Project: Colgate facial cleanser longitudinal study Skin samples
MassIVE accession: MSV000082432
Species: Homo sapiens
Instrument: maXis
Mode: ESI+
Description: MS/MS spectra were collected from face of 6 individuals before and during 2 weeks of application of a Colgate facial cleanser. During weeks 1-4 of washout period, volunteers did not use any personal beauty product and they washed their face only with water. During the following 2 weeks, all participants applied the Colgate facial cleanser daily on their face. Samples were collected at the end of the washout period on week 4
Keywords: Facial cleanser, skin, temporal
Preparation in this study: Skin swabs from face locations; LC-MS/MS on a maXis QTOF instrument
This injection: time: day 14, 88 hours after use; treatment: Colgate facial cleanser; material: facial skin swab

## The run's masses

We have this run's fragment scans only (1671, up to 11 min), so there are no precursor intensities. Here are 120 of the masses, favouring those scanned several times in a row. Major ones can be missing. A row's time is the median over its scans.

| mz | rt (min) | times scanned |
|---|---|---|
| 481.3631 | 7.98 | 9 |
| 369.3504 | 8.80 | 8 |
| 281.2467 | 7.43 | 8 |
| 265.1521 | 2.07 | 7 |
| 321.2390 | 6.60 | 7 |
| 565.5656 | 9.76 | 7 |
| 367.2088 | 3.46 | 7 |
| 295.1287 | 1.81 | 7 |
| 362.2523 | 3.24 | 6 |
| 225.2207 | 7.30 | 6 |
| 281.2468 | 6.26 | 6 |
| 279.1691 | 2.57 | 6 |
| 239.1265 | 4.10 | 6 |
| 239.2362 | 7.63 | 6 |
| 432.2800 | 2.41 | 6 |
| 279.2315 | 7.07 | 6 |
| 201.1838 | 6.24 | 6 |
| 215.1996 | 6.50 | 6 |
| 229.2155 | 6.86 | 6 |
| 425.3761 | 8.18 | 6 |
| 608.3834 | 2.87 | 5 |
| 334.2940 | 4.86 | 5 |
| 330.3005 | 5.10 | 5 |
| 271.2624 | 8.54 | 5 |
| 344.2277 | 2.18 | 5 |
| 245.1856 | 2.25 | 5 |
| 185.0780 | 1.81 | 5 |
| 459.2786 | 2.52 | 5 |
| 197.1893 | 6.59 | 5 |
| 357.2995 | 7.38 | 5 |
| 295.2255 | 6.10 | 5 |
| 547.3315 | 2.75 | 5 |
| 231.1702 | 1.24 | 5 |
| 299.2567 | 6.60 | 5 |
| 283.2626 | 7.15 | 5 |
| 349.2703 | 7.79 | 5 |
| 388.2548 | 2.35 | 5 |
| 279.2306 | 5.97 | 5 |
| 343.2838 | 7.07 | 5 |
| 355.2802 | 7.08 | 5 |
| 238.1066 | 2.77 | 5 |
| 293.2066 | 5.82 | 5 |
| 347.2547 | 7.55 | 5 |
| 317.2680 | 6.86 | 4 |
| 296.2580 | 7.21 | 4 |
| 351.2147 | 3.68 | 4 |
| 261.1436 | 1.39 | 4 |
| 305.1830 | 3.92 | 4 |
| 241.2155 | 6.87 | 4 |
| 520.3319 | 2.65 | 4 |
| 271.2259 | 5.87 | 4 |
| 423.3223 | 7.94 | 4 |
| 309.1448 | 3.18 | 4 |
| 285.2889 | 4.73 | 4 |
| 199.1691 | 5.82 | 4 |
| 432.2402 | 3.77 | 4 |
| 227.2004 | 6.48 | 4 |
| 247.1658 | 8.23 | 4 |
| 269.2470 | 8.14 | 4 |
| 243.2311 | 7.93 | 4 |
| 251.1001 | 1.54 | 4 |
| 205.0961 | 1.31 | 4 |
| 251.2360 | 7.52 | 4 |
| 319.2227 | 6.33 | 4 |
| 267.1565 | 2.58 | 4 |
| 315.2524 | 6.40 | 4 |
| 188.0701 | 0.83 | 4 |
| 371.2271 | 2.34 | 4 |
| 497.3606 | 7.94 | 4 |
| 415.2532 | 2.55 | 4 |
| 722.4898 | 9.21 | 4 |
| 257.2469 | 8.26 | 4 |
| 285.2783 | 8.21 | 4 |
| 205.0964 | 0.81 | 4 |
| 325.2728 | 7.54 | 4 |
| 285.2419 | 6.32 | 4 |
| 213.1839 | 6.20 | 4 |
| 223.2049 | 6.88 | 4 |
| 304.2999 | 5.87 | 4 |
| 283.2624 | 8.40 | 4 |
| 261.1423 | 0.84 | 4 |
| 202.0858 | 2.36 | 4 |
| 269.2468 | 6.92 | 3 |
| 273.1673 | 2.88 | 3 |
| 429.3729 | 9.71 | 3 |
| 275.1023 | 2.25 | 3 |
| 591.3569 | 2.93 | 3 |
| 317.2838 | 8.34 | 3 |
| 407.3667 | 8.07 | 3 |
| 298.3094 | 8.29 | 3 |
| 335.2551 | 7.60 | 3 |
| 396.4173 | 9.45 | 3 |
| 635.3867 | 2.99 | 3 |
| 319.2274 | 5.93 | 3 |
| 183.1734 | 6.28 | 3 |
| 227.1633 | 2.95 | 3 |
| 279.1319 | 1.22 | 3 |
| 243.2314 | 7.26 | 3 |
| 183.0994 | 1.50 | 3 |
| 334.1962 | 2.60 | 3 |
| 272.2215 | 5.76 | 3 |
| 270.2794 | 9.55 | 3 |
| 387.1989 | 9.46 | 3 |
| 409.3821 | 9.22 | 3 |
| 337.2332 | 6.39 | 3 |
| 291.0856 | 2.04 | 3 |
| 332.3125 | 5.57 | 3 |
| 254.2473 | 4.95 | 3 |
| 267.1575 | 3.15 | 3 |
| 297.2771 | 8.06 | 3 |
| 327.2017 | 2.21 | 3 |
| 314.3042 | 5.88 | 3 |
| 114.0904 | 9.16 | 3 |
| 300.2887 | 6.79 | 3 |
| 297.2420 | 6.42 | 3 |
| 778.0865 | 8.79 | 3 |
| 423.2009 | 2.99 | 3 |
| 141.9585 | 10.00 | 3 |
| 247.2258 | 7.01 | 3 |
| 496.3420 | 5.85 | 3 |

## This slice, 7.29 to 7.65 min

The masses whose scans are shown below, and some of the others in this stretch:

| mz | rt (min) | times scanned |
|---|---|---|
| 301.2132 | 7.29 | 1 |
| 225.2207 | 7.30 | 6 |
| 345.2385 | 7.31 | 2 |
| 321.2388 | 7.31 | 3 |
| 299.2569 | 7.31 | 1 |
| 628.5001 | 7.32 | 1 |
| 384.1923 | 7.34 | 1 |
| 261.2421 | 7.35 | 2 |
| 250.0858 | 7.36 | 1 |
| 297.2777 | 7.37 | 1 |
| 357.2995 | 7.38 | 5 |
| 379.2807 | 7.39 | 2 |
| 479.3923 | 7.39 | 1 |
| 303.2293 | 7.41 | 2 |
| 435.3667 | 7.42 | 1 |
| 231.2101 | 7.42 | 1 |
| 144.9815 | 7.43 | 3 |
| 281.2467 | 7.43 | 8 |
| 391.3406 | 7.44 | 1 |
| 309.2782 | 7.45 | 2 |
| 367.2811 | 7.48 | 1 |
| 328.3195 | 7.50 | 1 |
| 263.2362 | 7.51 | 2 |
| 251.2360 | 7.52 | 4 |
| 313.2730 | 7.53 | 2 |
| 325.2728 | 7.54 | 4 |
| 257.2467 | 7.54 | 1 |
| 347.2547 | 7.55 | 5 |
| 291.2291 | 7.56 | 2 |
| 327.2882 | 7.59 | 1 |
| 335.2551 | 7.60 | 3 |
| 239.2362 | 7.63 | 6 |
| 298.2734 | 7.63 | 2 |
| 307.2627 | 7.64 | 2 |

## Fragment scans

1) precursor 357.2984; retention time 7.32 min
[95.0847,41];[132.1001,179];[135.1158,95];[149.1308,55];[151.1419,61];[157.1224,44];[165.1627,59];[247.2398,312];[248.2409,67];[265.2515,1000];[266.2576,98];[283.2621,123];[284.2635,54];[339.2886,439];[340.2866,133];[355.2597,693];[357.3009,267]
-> Tentatively the lipid MG 18:1 (C21H40O4, [M+H]+). Estimated probability 0.68.

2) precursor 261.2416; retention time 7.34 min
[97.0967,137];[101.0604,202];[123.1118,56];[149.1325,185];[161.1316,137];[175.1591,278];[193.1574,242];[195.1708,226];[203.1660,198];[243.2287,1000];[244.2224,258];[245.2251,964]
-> Ion formula probably C15H33O3+. This scan alone may not settle the call.

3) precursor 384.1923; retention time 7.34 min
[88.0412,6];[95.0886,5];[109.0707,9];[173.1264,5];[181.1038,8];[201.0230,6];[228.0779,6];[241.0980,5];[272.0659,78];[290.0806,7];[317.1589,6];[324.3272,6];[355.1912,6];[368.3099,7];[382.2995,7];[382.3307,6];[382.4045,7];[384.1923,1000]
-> [M+Na]+ of C24H27NO2: Octocrylene, CCCCC(CC)COC(=O)C(C#N)=C(c1ccccc1)c1ccccc1, or an isomer much like it. Another ion of the same compound would help confirm this. Estimated probability 0.91.

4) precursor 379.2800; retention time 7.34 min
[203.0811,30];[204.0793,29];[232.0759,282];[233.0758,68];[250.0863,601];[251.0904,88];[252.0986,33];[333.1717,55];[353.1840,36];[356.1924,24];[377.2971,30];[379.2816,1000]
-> Appears at about the same time as scan 1, and together they fit one molecule, C21H40O4, as [M+H]+ there and [M+Na]+ here. So this ion is probably C21H40NaO4+.

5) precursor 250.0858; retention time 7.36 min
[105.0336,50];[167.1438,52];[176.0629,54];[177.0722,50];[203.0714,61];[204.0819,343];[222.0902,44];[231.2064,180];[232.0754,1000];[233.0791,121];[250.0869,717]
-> Ion C16H12NO2+, likely [M+H]+ of C16H11NO2; structure open. Estimated probability 0.95.
Candidates for C16H11NO2 [M+H]+, with the chance of each: 6% 4-benzylideneisoquinoline-1,3-dione, O=C1NC(=O)c2ccccc2C1=Cc1ccccc1; 4% 2-Cyano-3,3-diphenylacrylic acid, N#CC(C(=O)O)=C(c1ccccc1)c1ccccc1; 90% other

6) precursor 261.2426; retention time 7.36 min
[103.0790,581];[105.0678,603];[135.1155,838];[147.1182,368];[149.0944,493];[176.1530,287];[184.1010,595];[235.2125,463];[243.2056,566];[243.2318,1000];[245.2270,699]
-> Ion formula probably C15H33O3+. This scan alone may not settle the call.

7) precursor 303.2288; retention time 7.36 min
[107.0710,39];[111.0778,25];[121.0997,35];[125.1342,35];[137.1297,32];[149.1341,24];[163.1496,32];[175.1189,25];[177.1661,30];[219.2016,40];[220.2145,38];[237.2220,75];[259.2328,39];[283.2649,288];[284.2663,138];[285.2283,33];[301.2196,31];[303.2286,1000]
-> Ion formula probably C20H31O2+. This scan alone may not settle the call.

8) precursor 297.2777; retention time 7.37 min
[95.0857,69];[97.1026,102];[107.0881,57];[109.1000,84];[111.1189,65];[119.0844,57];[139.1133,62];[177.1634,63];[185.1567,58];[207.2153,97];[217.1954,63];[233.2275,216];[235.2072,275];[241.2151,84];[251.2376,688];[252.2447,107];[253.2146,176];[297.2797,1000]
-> Likely the lipid FA 17:1 ethyl ester (C19H36O2, [M+H]+). Estimated probability 0.75.

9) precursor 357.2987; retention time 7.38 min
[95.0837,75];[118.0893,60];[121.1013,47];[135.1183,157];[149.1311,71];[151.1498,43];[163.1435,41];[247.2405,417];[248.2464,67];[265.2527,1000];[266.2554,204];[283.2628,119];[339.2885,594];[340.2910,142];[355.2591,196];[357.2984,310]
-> Ion C21H41O4+, likely [M+H]+ of C21H40O4; structure open. Estimated probability 0.98.

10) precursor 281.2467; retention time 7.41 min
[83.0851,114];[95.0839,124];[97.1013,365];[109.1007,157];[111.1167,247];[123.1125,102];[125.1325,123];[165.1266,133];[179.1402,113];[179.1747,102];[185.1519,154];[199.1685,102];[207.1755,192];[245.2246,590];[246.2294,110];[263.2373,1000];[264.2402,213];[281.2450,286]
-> Ion formula C18H33O2+; adduct and structure open. Estimated probability 1.00. Likely class: Fatty Acyls.

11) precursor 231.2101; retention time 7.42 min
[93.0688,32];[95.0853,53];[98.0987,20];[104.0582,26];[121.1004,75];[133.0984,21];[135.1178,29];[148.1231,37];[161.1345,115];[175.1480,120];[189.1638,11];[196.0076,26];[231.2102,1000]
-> Ion formula C17H27+; adduct and structure open. Estimated probability 0.95.

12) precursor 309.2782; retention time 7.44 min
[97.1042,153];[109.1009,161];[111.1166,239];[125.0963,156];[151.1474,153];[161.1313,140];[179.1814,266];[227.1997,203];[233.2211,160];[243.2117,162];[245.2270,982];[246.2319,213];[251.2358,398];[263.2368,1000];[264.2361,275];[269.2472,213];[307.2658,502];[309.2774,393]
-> Tentatively the lipid FA 18:2 ethyl ester (C20H36O2, [M+H]+). Estimated probability 0.69.

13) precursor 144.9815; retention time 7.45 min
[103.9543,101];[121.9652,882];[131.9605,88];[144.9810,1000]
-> Reads as inorganic or metal-containing ion. Estimated probability 0.80.

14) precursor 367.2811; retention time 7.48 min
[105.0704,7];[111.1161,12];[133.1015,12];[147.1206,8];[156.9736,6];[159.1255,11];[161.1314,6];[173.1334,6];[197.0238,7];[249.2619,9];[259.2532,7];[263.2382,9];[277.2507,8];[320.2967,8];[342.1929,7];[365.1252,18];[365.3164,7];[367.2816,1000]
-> Ion formula C20H40NaO4+; adduct and structure open. Another ion of the same compound would help confirm this.

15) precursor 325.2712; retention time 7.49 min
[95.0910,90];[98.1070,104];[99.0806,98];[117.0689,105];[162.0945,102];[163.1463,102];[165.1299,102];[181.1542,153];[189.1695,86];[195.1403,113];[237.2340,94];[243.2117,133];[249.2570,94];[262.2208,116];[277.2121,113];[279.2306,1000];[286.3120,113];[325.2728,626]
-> Ion formula C20H37O3+; adduct and structure open. This scan alone may not settle the call. Estimated probability 0.93.

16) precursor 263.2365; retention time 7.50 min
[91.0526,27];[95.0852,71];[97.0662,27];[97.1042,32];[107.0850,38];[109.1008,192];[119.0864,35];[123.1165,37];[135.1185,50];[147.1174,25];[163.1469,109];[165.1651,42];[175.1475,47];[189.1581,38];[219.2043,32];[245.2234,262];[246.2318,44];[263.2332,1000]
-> Low-mass fragments fit 123.1165 C9H15+, 119.0864 C9H11+, 109.1008 C8H13+, 107.0850 C8H11+, 95.0852 C7H11+.

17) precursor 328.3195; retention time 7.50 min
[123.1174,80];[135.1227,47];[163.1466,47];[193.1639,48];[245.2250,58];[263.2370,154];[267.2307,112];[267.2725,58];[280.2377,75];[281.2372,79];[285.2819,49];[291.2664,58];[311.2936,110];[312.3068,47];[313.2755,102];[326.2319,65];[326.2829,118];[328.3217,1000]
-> Ion formula probably C20H42NO2+.

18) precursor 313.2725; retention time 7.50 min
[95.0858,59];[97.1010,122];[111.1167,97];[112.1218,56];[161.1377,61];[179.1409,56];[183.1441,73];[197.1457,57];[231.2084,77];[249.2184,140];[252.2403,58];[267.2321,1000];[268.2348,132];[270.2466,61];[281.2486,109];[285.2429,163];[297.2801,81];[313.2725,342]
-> Ion formula C19H37O3+; adduct and structure open. Estimated probability 0.96.

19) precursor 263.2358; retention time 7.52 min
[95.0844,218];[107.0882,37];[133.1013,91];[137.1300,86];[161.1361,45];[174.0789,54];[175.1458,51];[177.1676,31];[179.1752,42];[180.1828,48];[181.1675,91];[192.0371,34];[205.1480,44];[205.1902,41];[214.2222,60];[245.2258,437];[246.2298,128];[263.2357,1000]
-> Ion formula C18H31O+; adduct and structure open. Estimated probability 0.99.

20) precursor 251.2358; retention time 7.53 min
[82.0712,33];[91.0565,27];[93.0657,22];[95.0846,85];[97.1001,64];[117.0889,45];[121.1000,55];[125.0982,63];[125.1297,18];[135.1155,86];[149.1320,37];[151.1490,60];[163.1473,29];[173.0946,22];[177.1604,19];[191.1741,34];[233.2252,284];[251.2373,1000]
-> Ion C17H31O+, likely [M+H]+ of C17H30O; structure open. Estimated probability 0.87.

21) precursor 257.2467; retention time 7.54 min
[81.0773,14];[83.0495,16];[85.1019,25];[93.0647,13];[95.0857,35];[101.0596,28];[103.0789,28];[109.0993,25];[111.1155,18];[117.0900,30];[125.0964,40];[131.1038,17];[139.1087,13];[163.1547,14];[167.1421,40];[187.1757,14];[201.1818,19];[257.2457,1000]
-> Ion formula C16H33O2+; adduct and structure open.

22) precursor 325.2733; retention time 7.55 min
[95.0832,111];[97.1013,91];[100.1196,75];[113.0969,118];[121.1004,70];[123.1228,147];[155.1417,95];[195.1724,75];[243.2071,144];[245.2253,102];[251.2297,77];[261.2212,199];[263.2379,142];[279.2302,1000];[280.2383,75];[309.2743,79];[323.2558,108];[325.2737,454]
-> Ion formula C20H37O3+; adduct and structure open. Estimated probability 0.94.

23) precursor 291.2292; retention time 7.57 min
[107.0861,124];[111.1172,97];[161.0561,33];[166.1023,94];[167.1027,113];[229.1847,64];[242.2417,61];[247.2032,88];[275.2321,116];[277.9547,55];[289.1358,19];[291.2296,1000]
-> Ion formula C17H32NaO2+; adduct and structure open. Another ion of the same compound would help confirm this.

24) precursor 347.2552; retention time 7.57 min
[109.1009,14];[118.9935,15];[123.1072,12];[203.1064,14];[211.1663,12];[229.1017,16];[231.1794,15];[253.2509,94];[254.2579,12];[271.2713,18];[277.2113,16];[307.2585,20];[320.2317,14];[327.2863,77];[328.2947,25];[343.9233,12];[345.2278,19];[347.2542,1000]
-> Ion formula probably C20H36NaO3+. Another ion of the same compound would help confirm this.

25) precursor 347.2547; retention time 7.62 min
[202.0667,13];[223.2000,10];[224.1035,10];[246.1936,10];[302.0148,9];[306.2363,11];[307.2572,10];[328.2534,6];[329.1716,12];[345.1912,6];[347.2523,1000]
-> Ion formula probably C20H36NaO3+. Another ion of the same compound would help confirm this.

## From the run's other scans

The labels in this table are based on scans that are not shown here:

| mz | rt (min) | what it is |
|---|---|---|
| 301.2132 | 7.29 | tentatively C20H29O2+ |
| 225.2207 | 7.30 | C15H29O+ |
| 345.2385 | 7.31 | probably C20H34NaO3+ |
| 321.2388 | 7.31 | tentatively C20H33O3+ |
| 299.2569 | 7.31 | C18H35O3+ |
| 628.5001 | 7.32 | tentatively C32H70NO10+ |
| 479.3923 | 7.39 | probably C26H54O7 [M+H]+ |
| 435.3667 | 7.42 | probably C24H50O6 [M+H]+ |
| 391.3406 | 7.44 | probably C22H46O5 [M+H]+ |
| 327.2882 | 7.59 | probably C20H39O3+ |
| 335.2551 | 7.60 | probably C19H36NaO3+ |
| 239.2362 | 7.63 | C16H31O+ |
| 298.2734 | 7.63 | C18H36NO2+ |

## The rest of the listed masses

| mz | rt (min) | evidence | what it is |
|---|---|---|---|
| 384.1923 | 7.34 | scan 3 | likely Octocrylene or an isomer, C24H27NO2 [M+Na]+, usually a lab contaminant |
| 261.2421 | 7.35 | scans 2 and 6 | tentatively C15H33O3+ |
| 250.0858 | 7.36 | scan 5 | probably C16H11NO2 [M+H]+ |
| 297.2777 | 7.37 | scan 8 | likely FA 17:1 ethyl ester, C19H36O2 [M+H]+ |
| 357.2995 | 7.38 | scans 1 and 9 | tentatively MG 18:1, C21H40O4 [M+H]+ |
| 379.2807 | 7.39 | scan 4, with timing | probably [M+Na]+ of the molecule that gives 357.2995 (tentatively MG 18:1) |
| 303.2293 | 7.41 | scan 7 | tentatively C20H31O2+ |
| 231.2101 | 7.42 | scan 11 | C17H27+ |
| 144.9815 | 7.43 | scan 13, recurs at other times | probably an inorganic or metal-containing ion (perhaps background, or a peak's tail) |
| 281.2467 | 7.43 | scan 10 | C18H33O2+ |
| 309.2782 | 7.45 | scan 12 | tentatively FA 18:2 ethyl ester, C20H36O2 [M+H]+ |
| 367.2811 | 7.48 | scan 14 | probably C20H40NaO4+ |
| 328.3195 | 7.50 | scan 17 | tentatively C20H42NO2+ |
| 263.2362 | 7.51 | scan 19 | C18H31O+ |
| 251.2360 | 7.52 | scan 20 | probably C17H30O [M+H]+ |
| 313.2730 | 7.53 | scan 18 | C19H37O3+ |
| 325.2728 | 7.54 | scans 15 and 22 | probably C20H37O3+ |
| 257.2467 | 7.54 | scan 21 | probably C16H33O2+ |
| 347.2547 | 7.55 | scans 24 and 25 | tentatively C20H36NaO3+ |
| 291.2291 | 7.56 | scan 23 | probably C17H32NaO2+ |
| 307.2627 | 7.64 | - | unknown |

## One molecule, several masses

- At 7.38 min, 2 masses probably come from one molecule, tentatively MG 18:1 (C21H40O4): 357.2995 [M+H]+ and 379.2807 [M+Na]+.